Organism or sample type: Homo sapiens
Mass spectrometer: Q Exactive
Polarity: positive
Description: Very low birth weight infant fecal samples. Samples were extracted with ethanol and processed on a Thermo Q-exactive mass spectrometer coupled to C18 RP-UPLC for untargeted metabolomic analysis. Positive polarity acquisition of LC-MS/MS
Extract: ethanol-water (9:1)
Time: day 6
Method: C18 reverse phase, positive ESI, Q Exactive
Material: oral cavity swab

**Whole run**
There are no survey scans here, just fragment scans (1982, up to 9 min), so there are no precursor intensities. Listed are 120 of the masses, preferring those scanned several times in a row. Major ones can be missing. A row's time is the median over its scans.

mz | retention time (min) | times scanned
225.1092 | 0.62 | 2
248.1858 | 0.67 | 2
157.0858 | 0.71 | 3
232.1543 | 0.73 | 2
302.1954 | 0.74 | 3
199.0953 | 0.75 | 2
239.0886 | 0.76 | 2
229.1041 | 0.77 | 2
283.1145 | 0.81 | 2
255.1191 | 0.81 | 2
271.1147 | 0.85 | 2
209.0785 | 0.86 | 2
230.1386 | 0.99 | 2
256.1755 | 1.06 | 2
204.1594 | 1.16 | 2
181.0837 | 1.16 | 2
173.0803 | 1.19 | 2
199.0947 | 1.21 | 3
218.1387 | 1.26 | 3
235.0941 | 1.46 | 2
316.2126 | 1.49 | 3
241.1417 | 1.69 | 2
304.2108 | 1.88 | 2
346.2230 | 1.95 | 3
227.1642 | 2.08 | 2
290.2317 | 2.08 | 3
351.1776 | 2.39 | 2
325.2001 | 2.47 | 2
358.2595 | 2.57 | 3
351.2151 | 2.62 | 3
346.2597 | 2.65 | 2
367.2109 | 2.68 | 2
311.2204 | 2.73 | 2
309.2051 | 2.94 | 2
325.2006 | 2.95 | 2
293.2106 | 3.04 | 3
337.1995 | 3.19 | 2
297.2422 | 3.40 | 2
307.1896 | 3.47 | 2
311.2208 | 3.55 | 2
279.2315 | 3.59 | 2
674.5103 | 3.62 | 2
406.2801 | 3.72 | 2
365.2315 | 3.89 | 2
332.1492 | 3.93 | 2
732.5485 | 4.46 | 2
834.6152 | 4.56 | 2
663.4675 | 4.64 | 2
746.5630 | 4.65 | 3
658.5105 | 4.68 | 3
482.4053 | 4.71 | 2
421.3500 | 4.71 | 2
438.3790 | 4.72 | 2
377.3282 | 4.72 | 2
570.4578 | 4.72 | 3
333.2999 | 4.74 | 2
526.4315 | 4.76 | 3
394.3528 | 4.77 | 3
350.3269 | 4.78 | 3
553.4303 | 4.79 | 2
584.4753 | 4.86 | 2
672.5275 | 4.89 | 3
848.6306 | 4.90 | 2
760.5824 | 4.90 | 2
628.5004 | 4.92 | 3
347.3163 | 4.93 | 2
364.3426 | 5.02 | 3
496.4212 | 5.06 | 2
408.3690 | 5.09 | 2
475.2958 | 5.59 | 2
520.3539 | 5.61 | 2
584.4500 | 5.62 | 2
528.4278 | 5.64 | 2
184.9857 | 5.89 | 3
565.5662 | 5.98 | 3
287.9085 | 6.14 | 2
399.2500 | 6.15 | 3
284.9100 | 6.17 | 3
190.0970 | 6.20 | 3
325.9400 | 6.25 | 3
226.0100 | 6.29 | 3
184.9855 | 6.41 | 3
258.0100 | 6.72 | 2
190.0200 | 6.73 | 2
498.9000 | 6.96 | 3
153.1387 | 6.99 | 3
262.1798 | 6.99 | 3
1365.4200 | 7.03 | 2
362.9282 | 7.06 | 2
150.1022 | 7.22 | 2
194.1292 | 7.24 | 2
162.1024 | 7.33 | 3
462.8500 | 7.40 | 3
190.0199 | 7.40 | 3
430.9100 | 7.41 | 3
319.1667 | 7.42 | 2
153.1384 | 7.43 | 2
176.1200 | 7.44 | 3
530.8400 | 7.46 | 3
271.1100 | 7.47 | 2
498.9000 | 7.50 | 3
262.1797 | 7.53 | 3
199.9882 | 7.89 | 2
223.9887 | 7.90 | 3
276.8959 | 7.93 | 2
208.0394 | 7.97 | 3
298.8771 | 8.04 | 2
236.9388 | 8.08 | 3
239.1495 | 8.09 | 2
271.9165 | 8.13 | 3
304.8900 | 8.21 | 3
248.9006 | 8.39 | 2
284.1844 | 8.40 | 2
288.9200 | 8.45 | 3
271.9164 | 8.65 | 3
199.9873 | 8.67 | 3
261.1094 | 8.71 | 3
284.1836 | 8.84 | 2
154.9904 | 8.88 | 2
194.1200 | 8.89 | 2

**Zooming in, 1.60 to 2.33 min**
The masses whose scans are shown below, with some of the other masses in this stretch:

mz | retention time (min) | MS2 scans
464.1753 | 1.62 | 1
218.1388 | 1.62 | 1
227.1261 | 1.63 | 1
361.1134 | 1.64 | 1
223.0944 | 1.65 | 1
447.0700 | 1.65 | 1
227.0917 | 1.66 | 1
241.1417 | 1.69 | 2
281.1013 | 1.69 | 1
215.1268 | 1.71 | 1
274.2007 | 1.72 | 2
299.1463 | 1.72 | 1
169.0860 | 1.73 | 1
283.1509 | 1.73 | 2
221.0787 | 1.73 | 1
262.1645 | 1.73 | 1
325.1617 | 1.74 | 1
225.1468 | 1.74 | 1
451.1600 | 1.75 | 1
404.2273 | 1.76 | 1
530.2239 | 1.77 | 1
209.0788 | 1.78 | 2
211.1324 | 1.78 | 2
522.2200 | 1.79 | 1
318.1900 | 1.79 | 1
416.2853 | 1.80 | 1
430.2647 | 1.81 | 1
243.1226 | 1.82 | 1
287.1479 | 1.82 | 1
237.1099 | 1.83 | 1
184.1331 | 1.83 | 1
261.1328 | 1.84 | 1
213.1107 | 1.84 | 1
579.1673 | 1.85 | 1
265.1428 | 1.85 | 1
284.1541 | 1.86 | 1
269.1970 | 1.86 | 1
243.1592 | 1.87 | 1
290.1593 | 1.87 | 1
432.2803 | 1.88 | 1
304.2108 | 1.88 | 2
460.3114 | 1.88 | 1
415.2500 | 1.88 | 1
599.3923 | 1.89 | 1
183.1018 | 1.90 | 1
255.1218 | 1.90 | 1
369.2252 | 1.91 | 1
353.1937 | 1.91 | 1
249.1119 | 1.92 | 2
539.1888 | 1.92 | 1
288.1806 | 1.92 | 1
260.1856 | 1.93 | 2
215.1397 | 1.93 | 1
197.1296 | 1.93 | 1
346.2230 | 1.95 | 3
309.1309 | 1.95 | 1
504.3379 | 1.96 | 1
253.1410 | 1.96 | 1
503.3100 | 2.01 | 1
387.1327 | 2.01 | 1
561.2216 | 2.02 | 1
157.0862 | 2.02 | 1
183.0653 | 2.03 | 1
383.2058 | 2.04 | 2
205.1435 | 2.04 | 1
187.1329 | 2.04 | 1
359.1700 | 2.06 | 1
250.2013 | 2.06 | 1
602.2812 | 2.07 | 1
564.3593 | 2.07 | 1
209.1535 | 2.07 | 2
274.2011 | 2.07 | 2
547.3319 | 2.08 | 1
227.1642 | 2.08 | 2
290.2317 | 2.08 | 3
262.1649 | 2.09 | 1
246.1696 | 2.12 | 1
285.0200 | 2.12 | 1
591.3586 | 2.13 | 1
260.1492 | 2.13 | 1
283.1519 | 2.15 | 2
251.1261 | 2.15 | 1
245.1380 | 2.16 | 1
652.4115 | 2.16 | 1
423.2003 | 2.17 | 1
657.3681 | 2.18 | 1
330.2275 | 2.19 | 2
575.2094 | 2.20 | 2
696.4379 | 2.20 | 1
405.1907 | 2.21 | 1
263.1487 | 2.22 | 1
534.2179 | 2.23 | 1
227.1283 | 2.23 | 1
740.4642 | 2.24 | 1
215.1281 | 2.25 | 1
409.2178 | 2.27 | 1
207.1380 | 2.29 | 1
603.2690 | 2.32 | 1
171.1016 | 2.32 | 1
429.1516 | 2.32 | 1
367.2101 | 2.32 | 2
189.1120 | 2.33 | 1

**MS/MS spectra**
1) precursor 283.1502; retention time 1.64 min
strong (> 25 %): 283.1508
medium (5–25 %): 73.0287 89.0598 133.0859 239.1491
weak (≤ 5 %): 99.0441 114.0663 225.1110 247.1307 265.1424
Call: Ion C13H24NaO5+, likely [M+Na]+ of C13H24O5; structure open. This scan alone may not settle the call. Confidence 0.80.
Annotated peaks:
  73.0287: C3H5O2+
  89.0598: C4H9O2+
  99.0441: C5H7O2+
  133.0859: C6H13O3+
  265.1424: C13H22NaO4+ (H2O lost)
  283.1508: precursor

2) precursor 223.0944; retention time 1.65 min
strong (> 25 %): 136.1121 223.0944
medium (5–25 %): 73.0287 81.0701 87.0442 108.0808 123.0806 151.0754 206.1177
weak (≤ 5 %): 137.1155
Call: Ion formula C10H16NaO4+; adduct and structure open. This scan alone may not settle the call.

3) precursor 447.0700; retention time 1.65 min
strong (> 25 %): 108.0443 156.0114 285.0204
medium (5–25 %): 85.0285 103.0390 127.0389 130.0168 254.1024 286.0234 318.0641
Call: Fragments with one fitting formula: 103.0390 C4H7O3+, 85.0285 C4H5O2+. Tentative formulas, best first: C16H19N2O11S+ 0.08. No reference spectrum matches.

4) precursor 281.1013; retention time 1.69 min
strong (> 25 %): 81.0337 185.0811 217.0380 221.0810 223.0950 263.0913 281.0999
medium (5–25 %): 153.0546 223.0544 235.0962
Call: Neutral losses: H2O to 263.0913, CH2O2 to 235.0962, C2H4O2 to 221.0810. Tentative formulas, best first: C9H18ClN4O4+ 0.10. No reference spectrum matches.

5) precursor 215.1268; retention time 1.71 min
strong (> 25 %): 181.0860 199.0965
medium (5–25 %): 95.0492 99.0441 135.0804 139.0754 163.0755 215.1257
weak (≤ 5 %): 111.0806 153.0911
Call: Ion C11H19O4+, likely [M+H]+ of C11H18O4; structure open. Confidence 0.82.
Annotated peaks:
  95.0492: C6H7O+
  99.0441: C5H7O2+
  111.0806: C7H11O+
  135.0804: C9H11O+
  139.0754: C8H11O2+ (C3H8O2 lost)
  153.0911: C9H13O2+ (C2H6O2 lost)
  163.0755: C10H11O2+
  181.0860: C10H13O3+
  199.0965: C10H15O4+ (CH4 lost)
  215.1257: precursor

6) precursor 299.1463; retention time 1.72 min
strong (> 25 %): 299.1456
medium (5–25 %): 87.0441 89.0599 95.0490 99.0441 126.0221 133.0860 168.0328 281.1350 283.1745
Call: Neutral losses: H2O to 281.1350. Fragments with one fitting formula: 89.0599 C4H9O2+, 87.0441 C4H7O2+. Commonly read as 89.0599 (polyethylene glycol unit), though other structures fit. No confident formula. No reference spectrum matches.

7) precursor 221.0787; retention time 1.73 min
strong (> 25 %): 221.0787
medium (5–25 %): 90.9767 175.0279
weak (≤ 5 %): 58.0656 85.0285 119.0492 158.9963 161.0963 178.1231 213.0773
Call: Ion formula probably C10H14NaO4+. This scan alone may not settle the call.

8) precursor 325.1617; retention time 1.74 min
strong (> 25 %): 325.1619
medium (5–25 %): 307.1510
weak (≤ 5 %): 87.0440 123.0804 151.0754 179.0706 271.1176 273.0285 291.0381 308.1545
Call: Ion C15H26NaO6+, likely [M+Na]+ of C15H26O6; structure open. Confidence 0.98.
Annotated peaks:
  87.0440: C4H7O2+
  123.0804: C8H11O+
  151.0754: C9H11O2+
  307.1510: C15H24NaO5+ (H2O lost)
  325.1619: precursor

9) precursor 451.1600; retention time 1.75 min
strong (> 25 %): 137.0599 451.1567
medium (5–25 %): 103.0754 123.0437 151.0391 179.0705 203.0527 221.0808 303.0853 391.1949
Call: Ion formula probably C20H28NaO10+. This scan alone may not settle the call. Confidence 0.75.
Annotated peaks:
  103.0754: C5H11O2+
  123.0437: C7H7O2+
  137.0599: C8H9O2+
  151.0391: C8H7O3+
  179.0705: C10H11O3+
  203.0527: C6H12NaO6+
  221.0808: C12H13O4+
  303.0853: C14H16NaO6+
  451.1567: precursor

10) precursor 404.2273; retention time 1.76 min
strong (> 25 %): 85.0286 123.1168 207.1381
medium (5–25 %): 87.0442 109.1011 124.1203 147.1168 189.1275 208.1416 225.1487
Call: Tentatively CC(=O)C=C(O)C1=C(C)CC(OC2OC(CO)C(O)C(O)C2O)CC1(C)C or a related isomer (C19H30O8, [M+NH4]+). Confidence 0.51.
Structure candidates for C19H30O8 [M+NH4]+, most likely first:
  CC(=O)C=C(O)C1=C(C)CC(OC2OC(CO)C(O)C(O)C2O)CC1(C)C 30%
  CC(=O)C=CC12OC1(C)CC(OC1OC(CO)C(O)C(O)C1O)CC2(C)C 5%
  Citroside A, CC(=O)C=C=C1C(C)(C)CC(O)CC1(C)OC1OC(CO)C(O)C(O)C1O 4%
  not listed 61%
Annotated peaks:
  85.0286: C4H5O2+
  87.0442: C4H7O2+
  109.1011: C8H13+
  123.1168: C9H15+
  147.1168: C11H15+
  189.1275: C13H17O+
  207.1381: C13H19O2+
  225.1487: C13H21O3+

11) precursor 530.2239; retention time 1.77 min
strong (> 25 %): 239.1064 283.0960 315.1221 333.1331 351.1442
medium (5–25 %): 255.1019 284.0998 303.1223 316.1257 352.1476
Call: Ion formula probably C24H36NO12+. Confidence 0.59.
Annotated peaks:
  239.1064: C16H15O2+
  255.1019: C16H15O3+
  283.0960: C17H15O4+
  303.1223: C17H19O5+
  333.1331: C18H21O6+
  351.1442: C18H23O7+

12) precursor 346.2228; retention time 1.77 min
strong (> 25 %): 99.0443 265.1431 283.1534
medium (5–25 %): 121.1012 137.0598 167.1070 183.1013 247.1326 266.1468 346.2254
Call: Ion formula probably C17H32NO6+. Confidence 0.59.
Annotated peaks:
  99.0443: C5H7O2+
  121.1012: C9H13+
  137.0598: C8H9O2+
  167.1070: C10H15O2+
  183.1013: C10H15O3+
  247.1326: C15H19O3+
  265.1431: C15H21O4+
  283.1534: C15H23O5+
  346.2254: precursor

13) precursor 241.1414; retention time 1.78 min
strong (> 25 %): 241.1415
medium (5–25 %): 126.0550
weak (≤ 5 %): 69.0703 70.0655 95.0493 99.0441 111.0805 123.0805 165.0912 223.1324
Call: Fragments with one fitting formula: 70.0655 C4H8N+, 69.0703 C5H9+. Commonly read as 70.0655 (proline immonium), though other structures fit. No confident formula. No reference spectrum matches.

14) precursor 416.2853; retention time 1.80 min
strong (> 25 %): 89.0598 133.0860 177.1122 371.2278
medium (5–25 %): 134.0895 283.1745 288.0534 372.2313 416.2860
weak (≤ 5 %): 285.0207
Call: Ion C18H42NO9+, likely [M+NH4]+ of C18H38O9; structure open. Confidence 0.84.
Structure candidates for C18H38O9 [M+NH4]+, most likely first:
  3,6,9,12,15,18,21,24-octaoxahexacosan-1-ol, CCOCCOCCOCCOCCOCCOCCOCCOCCO 41%
  not listed 59%
Annotated peaks:
  89.0598: C4H9O2+
  133.0860: C6H13O3+
  177.1122: C8H17O4+
  283.1745: C12H27O7+
  371.2278: C16H35O9+ (C2H7N lost)
  416.2860: precursor

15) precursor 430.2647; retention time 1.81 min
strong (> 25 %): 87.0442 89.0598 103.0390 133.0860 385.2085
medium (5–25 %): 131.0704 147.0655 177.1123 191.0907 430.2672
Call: [M+NH4]+ of C18H36O10; best candidate, uncertain: CCOC(=O)COCCOCCOCCOCCOCCOCCOCCO. Confidence 0.68. Class: Carboxylic acids and derivatives.
Structure candidates for C18H36O10 [M+NH4]+, most likely first:
  CCOC(=O)COCCOCCOCCOCCOCCOCCOCCO 68%
  COC(=O)CCOCCOCCOCCOCCOCCOCCOCCO 5%
  not listed 27%
Annotated peaks:
  87.0442: C4H7O2+
  89.0598: C4H9O2+
  103.0390: C4H7O3+
  131.0704: C6H11O3+
  133.0860: C6H13O3+
  147.0655: C6H11O4+
  177.1123: C8H17O4+
  191.0907: C8H15O5+
  385.2085: C16H33O10+ (C2H7N lost)
  430.2672: precursor

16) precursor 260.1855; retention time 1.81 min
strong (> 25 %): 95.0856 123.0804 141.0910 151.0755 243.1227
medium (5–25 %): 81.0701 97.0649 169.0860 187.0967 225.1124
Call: Ion formula probably C13H26NO4+. Confidence 0.59.
Annotated peaks:
  81.0701: C6H9+
  95.0856: C7H11+
  97.0649: C6H9O+
  123.0804: C8H11O+
  141.0910: C8H13O2+
  187.0967: C9H15O4+ (C4H11N lost)

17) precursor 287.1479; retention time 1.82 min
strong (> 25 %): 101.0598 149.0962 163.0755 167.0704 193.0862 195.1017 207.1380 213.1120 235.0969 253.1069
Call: Ion C14H23O6+, likely [M+H]+ of C14H22O6; structure open. Confidence 0.86.
Annotated peaks:
  101.0598: C5H9O2+
  149.0962: C10H13O+
  167.0704: C9H11O3+
  193.0862: C11H13O3+
  195.1017: C11H15O3+ (C3H8O3 lost)
  207.1380: C13H19O2+ (CH4O4 lost)
  213.1120: C11H17O4+ (C3H6O2 lost)
  235.0969: C13H15O4+
  253.1069: C13H17O5+

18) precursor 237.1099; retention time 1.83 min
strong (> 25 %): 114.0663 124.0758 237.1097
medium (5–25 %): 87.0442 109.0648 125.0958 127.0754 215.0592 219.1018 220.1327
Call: Fragments with one fitting formula: 87.0442 C4H7O2+. No confident formula. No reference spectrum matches.

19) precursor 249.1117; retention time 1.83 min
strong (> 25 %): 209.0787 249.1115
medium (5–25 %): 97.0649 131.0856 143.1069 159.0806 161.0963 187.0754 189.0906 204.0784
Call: Ion C14H17O4+, likely [M+H]+ of C14H16O4; structure open. Confidence 0.71.
Annotated peaks:
  97.0649: C6H9O+
  131.0856: C10H11+
  159.0806: C11H11O+ (C3H6O3 lost)
  161.0963: C11H13O+ (C3H4O3 lost)
  187.0754: C12H11O2+ (C2H6O2 lost)
  189.0906: C12H13O2+ (C2H4O2 lost)
  204.0784: C12H12O3+•
  249.1115: precursor

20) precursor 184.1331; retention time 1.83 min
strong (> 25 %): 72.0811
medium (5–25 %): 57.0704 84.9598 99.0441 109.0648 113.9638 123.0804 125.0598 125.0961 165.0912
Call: Ion formula C10H18NO2+; adduct and structure open. Confidence 1.00.
Annotated peaks:
  57.0704: C4H9+
  72.0811: C4H10N+
  99.0441: C5H7O2+ (C5H11N lost)
  109.0648: C7H9O+ (C3H9NO lost)
  123.0804: C8H11O+ (C2H7NO lost)
  125.0598: C7H9O2+ (C3H9N lost)
  125.0961: C8H13O+ (C2H5NO lost)

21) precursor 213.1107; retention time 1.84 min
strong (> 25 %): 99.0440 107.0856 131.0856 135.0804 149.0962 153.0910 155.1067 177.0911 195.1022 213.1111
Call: Ion C11H17O4+, likely [M+H]+ of C11H16O4; structure open. Confidence 0.88.
Annotated peaks:
  99.0440: C5H7O2+
  107.0856: C8H11+
  131.0856: C10H11+
  135.0804: C9H11O+ (C2H6O3 lost)
  149.0962: C10H13O+ (CH2O2 + H2O lost)
  153.0910: C9H13O2+ (C2H4O2 lost)
  155.1067: C9H15O2+ (C2H2O2 lost)
  177.0911: C11H13O2+ (2 H2O lost)
  195.1022: C11H15O3+ (H2O lost)
  213.1111: precursor

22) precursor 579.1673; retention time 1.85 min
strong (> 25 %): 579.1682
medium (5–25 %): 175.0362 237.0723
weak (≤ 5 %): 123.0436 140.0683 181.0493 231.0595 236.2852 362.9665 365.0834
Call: Ion C25H32NaO14+, likely [M+Na]+ of C25H32O14; structure open. This scan alone may not settle the call. Confidence 0.87.
Annotated peaks:
  123.0436: C7H7O2+
  175.0362: C8H8NaO3+
  181.0493: C9H9O4+
  237.0723: C10H14NaO5+
  365.0834: C15H18NaO9+
  579.1682: precursor

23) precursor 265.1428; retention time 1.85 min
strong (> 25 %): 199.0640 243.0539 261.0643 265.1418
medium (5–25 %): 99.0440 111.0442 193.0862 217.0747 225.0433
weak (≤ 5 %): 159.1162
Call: Ion formula C15H21O4+; adduct and structure open. This scan alone may not settle the call. Some main peaks are unassigned, so the spectrum may be mixed.

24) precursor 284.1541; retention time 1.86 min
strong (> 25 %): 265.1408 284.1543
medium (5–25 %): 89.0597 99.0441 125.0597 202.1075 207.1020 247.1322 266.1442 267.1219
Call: Fragments with one fitting formula: 89.0597 C4H9O2+. No confident formula. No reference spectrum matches.

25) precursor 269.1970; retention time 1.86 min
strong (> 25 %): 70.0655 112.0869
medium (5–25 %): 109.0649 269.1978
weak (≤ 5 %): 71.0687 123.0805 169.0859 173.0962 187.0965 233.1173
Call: Ion formula probably C13H25N4O2+. Confidence 0.71.
Annotated peaks:
  70.0655: C4H8N+
  109.0649: C7H9O+
  112.0869: C5H10N3+
  269.1978: precursor

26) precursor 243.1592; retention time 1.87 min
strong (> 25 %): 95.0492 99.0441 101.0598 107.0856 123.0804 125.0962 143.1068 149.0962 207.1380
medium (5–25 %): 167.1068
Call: Neutral losses: 2 H2O to 207.1380. Fragments with one fitting formula: 107.0856 C8H11+. No confident formula. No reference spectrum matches.

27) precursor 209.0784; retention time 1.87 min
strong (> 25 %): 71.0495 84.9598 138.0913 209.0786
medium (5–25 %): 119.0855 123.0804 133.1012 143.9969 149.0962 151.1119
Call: Ion formula probably C9H14NaO4+.

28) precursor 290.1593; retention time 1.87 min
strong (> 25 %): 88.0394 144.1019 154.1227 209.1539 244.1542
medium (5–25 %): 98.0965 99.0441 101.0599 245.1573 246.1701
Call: Ion C13H24NO6+, likely [M+H]+ of C13H23NO6; structure open. Confidence 0.85. Class: Carboxylic acids and derivatives. This scan alone may not settle the call.
Annotated peaks:
  88.0394: C3H6NO2+
  98.0965: C6H12N+
  99.0441: C5H7O2+
  101.0599: C5H9O2+
  144.1019: C7H14NO2+
  154.1227: C9H16NO+
  244.1542: C12H22NO4+ (CH2O2 lost)
  246.1701: C12H24NO4+ (CO2 lost)

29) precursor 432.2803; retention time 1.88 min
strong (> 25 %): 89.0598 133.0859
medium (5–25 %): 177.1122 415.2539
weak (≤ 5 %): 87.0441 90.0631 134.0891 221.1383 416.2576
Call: Likely Nonaethylene glycol, OCCOCCOCCOCCOCCOCCOCCOCCOCCO (C18H38O10, [M+NH4]+). Confidence 0.88.
Structure candidates for C18H38O10 [M+NH4]+, most likely first:
  Nonaethylene glycol, OCCOCCOCCOCCOCCOCCOCCOCCOCCO 88%
  not listed 12%
Annotated peaks:
  87.0441: C4H7O2+
  89.0598: C4H9O2+
  133.0859: C6H13O3+
  177.1122: C8H17O4+
  415.2539: C18H39O10+ (NH3 lost)

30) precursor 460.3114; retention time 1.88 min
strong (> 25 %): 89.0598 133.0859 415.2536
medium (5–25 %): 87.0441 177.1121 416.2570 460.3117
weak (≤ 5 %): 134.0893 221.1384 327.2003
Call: [M+NH4]+ of C20H42O10; best candidate, uncertain: PEG-10EO, CCOCCOCCOCCOCCOCCOCCOCCOCCOCCO. Confidence 0.55.
Structure candidates for C20H42O10 [M+NH4]+, most likely first:
  PEG-10EO, CCOCCOCCOCCOCCOCCOCCOCCOCCOCCO 55%
  not listed 45%
Annotated peaks:
  87.0441: C4H7O2+
  89.0598: C4H9O2+
  133.0859: C6H13O3+
  177.1121: C8H17O4+
  221.1384: C10H21O5+
  415.2536: C18H39O10+ (C2H7N lost)
  460.3117: precursor

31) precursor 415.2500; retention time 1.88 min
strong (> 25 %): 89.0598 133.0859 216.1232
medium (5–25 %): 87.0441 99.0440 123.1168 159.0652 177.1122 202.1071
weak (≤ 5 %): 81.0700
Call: Likely Nonaethylene glycol, OCCOCCOCCOCCOCCOCCOCCOCCOCCO (C18H38O10, [M+H]+). Confidence 0.86.
Structure candidates for C18H38O10 [M+H]+, most likely first:
  Nonaethylene glycol, OCCOCCOCCOCCOCCOCCOCCOCCOCCO 86%
  not listed 14%
Annotated peaks:
  81.0700: C6H9+
  87.0441: C4H7O2+
  89.0598: C4H9O2+
  99.0440: C5H7O2+
  123.1168: C9H15+
  133.0859: C6H13O3+
  159.0652: C7H11O4+
  177.1122: C8H17O4+

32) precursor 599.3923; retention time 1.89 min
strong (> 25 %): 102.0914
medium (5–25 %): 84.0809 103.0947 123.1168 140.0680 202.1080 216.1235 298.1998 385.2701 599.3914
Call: Fragments with one fitting formula: 123.1168 C9H15+, 84.0809 C5H10N+. No confident formula. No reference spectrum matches.

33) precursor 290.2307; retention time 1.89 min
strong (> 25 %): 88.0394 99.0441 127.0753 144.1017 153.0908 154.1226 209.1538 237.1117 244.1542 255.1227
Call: Ion formula probably C15H32NO4+. Confidence 0.56.
Annotated peaks:
  99.0441: C5H7O2+
  127.0753: C7H11O2+
  153.0908: C9H13O2+
  154.1226: C9H16NO+
  209.1538: C13H21O2+

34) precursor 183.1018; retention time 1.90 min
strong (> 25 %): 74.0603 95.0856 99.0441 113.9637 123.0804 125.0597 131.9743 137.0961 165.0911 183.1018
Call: Ion C10H15O3+, likely [M+H]+ of C10H14O3; structure open. Confidence 0.83.
Annotated peaks:
  95.0856: C7H11+ (C3H4O3 lost)
  99.0441: C5H7O2+ (C5H8O lost)
  123.0804: C8H11O+ (C2H4O2 lost)
  125.0597: C7H9O2+ (C3H6O lost)
  137.0961: C9H13O+ (CH2O2 lost)
  165.0911: C10H13O2+ (H2O lost)
  183.1018: precursor

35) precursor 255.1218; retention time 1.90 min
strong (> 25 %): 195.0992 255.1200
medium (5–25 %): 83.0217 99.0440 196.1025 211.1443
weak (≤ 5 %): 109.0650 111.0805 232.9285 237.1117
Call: Ion formula probably C11H20NaO5+. Confidence 0.74.
Annotated peaks:
  99.0440: C5H7O2+
  109.0650: C7H9O+
  111.0805: C7H11O+
  195.0992: C9H16NaO3+ (C2H4O2 lost)
  255.1200: precursor

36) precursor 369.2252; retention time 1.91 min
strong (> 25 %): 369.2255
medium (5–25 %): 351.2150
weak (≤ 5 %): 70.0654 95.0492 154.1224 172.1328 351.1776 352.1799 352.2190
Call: Ion C18H34NaO6+, likely [M+Na]+ of C18H34O6; structure open.

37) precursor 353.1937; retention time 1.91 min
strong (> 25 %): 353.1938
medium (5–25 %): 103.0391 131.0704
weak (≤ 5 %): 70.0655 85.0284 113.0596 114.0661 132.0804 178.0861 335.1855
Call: Fragments with one fitting formula: 132.0804 C9H10N+, 103.0391 C4H7O3+, 85.0284 C4H5O2+, 70.0655 C4H8N+. Commonly read as 70.0655 (proline immonium), though other structures fit. No confident formula. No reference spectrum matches.

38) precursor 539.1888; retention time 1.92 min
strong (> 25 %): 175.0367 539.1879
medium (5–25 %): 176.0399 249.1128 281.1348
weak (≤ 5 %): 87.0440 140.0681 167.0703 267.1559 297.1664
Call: Tentatively COc1cc(C(O)C(CO)Oc2ccc(C(O)C(CO)c3ccc(O)c(OC)c3)cc2OC)ccc1O or a related isomer (C27H32O10, [M+Na]+). Another ion of the same compound would help confirm this. Confidence 0.51.
Annotated peaks:
  87.0440: C4H7O2+
  167.0703: C9H11O3+
  175.0367: C8H8NaO3+
  249.1128: C14H17O4+
  267.1559: C13H24NaO4+
  281.1348: C13H22NaO5+
  539.1879: precursor

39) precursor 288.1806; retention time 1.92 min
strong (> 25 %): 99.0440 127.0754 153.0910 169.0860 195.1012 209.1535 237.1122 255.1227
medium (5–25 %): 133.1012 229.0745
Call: Ion formula probably C14H26NO5+. Confidence 0.51.
Annotated peaks:
  99.0440: C5H7O2+
  127.0754: C7H11O2+
  133.1012: C10H13+
  153.0910: C9H13O2+
  169.0860: C9H13O3+
  195.1012: C11H15O3+
  209.1535: C13H21O2+ (CH5NO3 lost)

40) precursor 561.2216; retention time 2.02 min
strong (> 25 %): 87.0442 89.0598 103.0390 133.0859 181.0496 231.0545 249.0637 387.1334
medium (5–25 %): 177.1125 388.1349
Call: Fragments with one fitting formula: 103.0390 C4H7O3+, 89.0598 C4H9O2+, 87.0442 C4H7O2+. Commonly read as 89.0598 (polyethylene glycol unit), though other structures fit. No confident formula. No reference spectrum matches.

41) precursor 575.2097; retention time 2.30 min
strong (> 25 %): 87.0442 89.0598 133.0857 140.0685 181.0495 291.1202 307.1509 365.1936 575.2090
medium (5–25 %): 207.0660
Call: Ion formula probably C27H36NaO12+. Confidence 0.83.
Annotated peaks:
  87.0442: C4H7O2+
  89.0598: C4H9O2+
  133.0857: C6H13O3+
  181.0495: C9H9O4+
  207.0660: C11H11O4+
  291.1202: C14H20NaO5+
  307.1509: C15H24NaO5+
  365.1936: C18H30NaO6+
  575.2090: precursor

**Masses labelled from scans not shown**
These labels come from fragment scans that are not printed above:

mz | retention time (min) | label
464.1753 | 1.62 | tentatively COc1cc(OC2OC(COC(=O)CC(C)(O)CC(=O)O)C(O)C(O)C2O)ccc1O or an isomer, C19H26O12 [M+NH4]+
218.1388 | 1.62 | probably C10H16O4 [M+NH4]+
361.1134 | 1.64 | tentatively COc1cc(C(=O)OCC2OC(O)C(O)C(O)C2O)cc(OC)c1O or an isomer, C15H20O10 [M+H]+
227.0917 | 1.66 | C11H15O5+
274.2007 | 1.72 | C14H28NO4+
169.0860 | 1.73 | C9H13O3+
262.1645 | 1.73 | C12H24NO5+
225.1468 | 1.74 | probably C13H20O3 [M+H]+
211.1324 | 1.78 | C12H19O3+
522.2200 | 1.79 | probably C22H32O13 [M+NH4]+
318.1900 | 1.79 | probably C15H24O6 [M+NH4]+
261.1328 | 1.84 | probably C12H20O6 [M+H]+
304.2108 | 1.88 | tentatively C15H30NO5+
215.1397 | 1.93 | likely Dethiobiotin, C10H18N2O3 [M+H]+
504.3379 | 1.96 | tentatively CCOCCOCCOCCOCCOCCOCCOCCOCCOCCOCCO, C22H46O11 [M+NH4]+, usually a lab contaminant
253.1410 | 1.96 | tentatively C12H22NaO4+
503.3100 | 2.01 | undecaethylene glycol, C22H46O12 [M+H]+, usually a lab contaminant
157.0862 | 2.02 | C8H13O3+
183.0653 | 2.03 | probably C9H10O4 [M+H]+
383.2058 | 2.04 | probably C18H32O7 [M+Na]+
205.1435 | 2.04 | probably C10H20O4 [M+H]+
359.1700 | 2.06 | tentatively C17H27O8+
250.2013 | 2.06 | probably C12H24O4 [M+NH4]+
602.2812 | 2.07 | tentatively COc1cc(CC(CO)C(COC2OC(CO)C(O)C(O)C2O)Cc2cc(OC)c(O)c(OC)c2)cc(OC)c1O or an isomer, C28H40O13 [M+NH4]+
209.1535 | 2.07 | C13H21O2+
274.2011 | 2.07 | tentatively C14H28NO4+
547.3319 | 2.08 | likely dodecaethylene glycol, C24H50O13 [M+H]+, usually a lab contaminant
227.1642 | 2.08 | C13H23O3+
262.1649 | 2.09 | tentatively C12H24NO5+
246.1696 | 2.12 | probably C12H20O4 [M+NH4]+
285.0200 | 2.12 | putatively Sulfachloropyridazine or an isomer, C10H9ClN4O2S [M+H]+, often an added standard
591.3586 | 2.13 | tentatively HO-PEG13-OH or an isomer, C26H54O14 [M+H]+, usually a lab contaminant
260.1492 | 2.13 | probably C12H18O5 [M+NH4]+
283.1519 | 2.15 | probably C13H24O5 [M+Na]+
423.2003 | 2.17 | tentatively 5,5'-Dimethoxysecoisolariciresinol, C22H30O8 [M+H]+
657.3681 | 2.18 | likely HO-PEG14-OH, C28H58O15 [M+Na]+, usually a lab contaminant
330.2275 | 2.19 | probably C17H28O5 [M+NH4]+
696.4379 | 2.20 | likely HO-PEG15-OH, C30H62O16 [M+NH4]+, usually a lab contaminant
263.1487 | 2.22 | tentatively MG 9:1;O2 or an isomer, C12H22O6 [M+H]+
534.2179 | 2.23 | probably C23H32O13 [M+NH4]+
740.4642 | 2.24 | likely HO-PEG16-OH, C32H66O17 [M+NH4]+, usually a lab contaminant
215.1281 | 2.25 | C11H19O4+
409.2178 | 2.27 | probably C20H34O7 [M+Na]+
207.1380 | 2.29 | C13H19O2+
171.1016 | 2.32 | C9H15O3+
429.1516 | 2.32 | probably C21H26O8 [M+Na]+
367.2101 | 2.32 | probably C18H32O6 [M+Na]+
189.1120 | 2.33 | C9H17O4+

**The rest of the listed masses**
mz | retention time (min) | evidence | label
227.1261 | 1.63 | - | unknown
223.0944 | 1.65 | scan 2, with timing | probably [M+Na]+ of the molecule that gives 218.1388 (C10H16O4)
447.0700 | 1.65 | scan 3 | unknown
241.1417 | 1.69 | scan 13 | unknown
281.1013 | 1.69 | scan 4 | unknown
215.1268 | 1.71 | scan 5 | probably C11H18O4 [M+H]+
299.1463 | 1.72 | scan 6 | unknown
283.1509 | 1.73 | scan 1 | probably C13H24O5 [M+Na]+
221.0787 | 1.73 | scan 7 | tentatively C10H14NaO4+
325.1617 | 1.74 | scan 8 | probably C15H26O6 [M+Na]+
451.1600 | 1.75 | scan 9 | tentatively C20H28NaO10+
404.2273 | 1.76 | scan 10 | tentatively CC(=O)C=C(O)C1=C(C)CC(OC2OC(CO)C(O)C(O)C2O)CC1(C)C or an isomer, C19H30O8 [M+NH4]+
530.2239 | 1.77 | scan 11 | tentatively C24H36NO12+
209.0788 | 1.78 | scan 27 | tentatively C9H14NaO4+
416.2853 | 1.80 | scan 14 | probably C18H38O9 [M+NH4]+, in a PEG-type series, so probably a contaminant
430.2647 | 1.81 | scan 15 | tentatively CCOC(=O)COCCOCCOCCOCCOCCOCCOCCO, C18H36O10 [M+NH4]+, usually a lab contaminant
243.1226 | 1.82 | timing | probably [M+H-H2O]+ of the molecule that gives 261.1328 (C12H20O6)
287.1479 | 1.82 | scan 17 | probably C14H22O6 [M+H]+
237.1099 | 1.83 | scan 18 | unknown
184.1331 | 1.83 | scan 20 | C10H18NO2+
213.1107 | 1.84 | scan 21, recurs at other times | probably C11H16O4 [M+H]+ (perhaps background, or a peak's tail)
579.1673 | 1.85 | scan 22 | probably C25H32O14 [M+Na]+
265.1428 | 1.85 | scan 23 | probably C15H21O4+ (the spectrum may be mixed)
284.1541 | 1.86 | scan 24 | unknown
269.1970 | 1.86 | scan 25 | tentatively C13H25N4O2+
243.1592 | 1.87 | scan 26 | unknown
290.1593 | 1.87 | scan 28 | probably C13H23NO6 [M+H]+
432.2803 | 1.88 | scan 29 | likely Nonaethylene glycol, C18H38O10 [M+NH4]+, usually a lab contaminant
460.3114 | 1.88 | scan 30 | tentatively PEG-10EO, C20H42O10 [M+NH4]+, usually a lab contaminant
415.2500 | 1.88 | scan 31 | likely Nonaethylene glycol, C18H38O10 [M+H]+, usually a lab contaminant
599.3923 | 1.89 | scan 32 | unknown
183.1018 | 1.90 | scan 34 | probably C10H14O3 [M+H]+
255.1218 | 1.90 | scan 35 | tentatively C11H20NaO5+
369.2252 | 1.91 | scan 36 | probably C18H34O6 [M+Na]+
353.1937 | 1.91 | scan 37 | unknown
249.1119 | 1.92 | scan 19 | probably C14H16O4 [M+H]+
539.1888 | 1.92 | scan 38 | tentatively COc1cc(C(O)C(CO)Oc2ccc(C(O)C(CO)c3ccc(O)c(OC)c3)cc2OC)ccc1O or an isomer, C27H32O10 [M+Na]+
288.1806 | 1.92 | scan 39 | tentatively C14H26NO5+
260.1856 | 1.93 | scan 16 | tentatively C13H26NO4+
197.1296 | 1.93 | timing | probably [M+H-H2O]+ of the molecule that gives 215.1397 (likely Dethiobiotin)
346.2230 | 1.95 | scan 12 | tentatively C17H32NO6+
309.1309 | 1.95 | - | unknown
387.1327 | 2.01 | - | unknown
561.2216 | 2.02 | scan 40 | unknown
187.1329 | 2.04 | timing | probably [M+H-H2O]+ of the molecule that gives 205.1435 (C10H20O4)
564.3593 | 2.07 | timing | probably [M+NH4]+ of the molecule that gives 547.3319 (likely dodecaethylene glycol), usually a lab contaminant
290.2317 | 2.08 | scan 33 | tentatively C15H32NO4+
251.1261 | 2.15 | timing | probably [M+Na]+ of the molecule that gives 246.1696 (C12H20O4)
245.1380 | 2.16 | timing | probably [M+H-H2O]+ of the molecule that gives 263.1487 (tentatively MG 9:1;O2 or an isomer)
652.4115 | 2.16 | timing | probably [M+NH4]+ of the molecule that gives 657.3681 (likely HO-PEG14-OH), usually a lab contaminant
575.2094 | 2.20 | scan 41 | tentatively C27H36NaO12+
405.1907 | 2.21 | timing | probably [M+H-H2O]+ of the molecule that gives 423.2003 (tentatively 5,5'-Dimethoxysecoisolariciresinol)
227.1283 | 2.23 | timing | probably [M+H-2H2O]+ of the molecule that gives 263.1487 (tentatively MG 9:1;O2 or an isomer)
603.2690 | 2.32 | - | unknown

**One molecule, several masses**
- At 1.62 min, 2 masses probably come from one molecule, C10H16O4: 218.1388 [M+NH4]+ and 223.0944 [M+Na]+.
- At 1.84 min, 2 masses probably come from one molecule, C12H20O6: 261.1328 [M+H]+ and 243.1226 [M+H-H2O]+.
- At 1.93 min, 2 masses probably come from one molecule, likely Dethiobiotin (C10H18N2O3): 215.1397 [M+H]+ and 197.1296 [M+H-H2O]+.
- At 2.04 min, 2 masses probably come from one molecule, C10H20O4: 205.1435 [M+H]+ and 187.1329 [M+H-H2O]+.
- At 2.08 min, 2 masses probably come from one molecule, likely dodecaethylene glycol (C24H50O13), usually a lab contaminant: 547.3319 [M+H]+ and 564.3593 [M+NH4]+.
- At 2.12 min, 2 masses probably come from one molecule, C12H20O4: 246.1696 [M+NH4]+ and 251.1261 [M+Na]+.
- At 2.17 min, 2 masses probably come from one molecule, tentatively 5,5'-Dimethoxysecoisolariciresinol (C22H30O8): 423.2003 [M+H]+ and 405.1907 [M+H-H2O]+.
- At 2.18 min, 2 masses probably come from one molecule, likely HO-PEG14-OH (C28H58O15), usually a lab contaminant: 657.3681 [M+Na]+ and 652.4115 [M+NH4]+.
- At 2.22 min, 3 masses probably come from one molecule, tentatively MG 9:1;O2 or an isomer (C12H22O6): 263.1487 [M+H]+, 245.1380 [M+H-H2O]+ and 227.1283 [M+H-2H2O]+.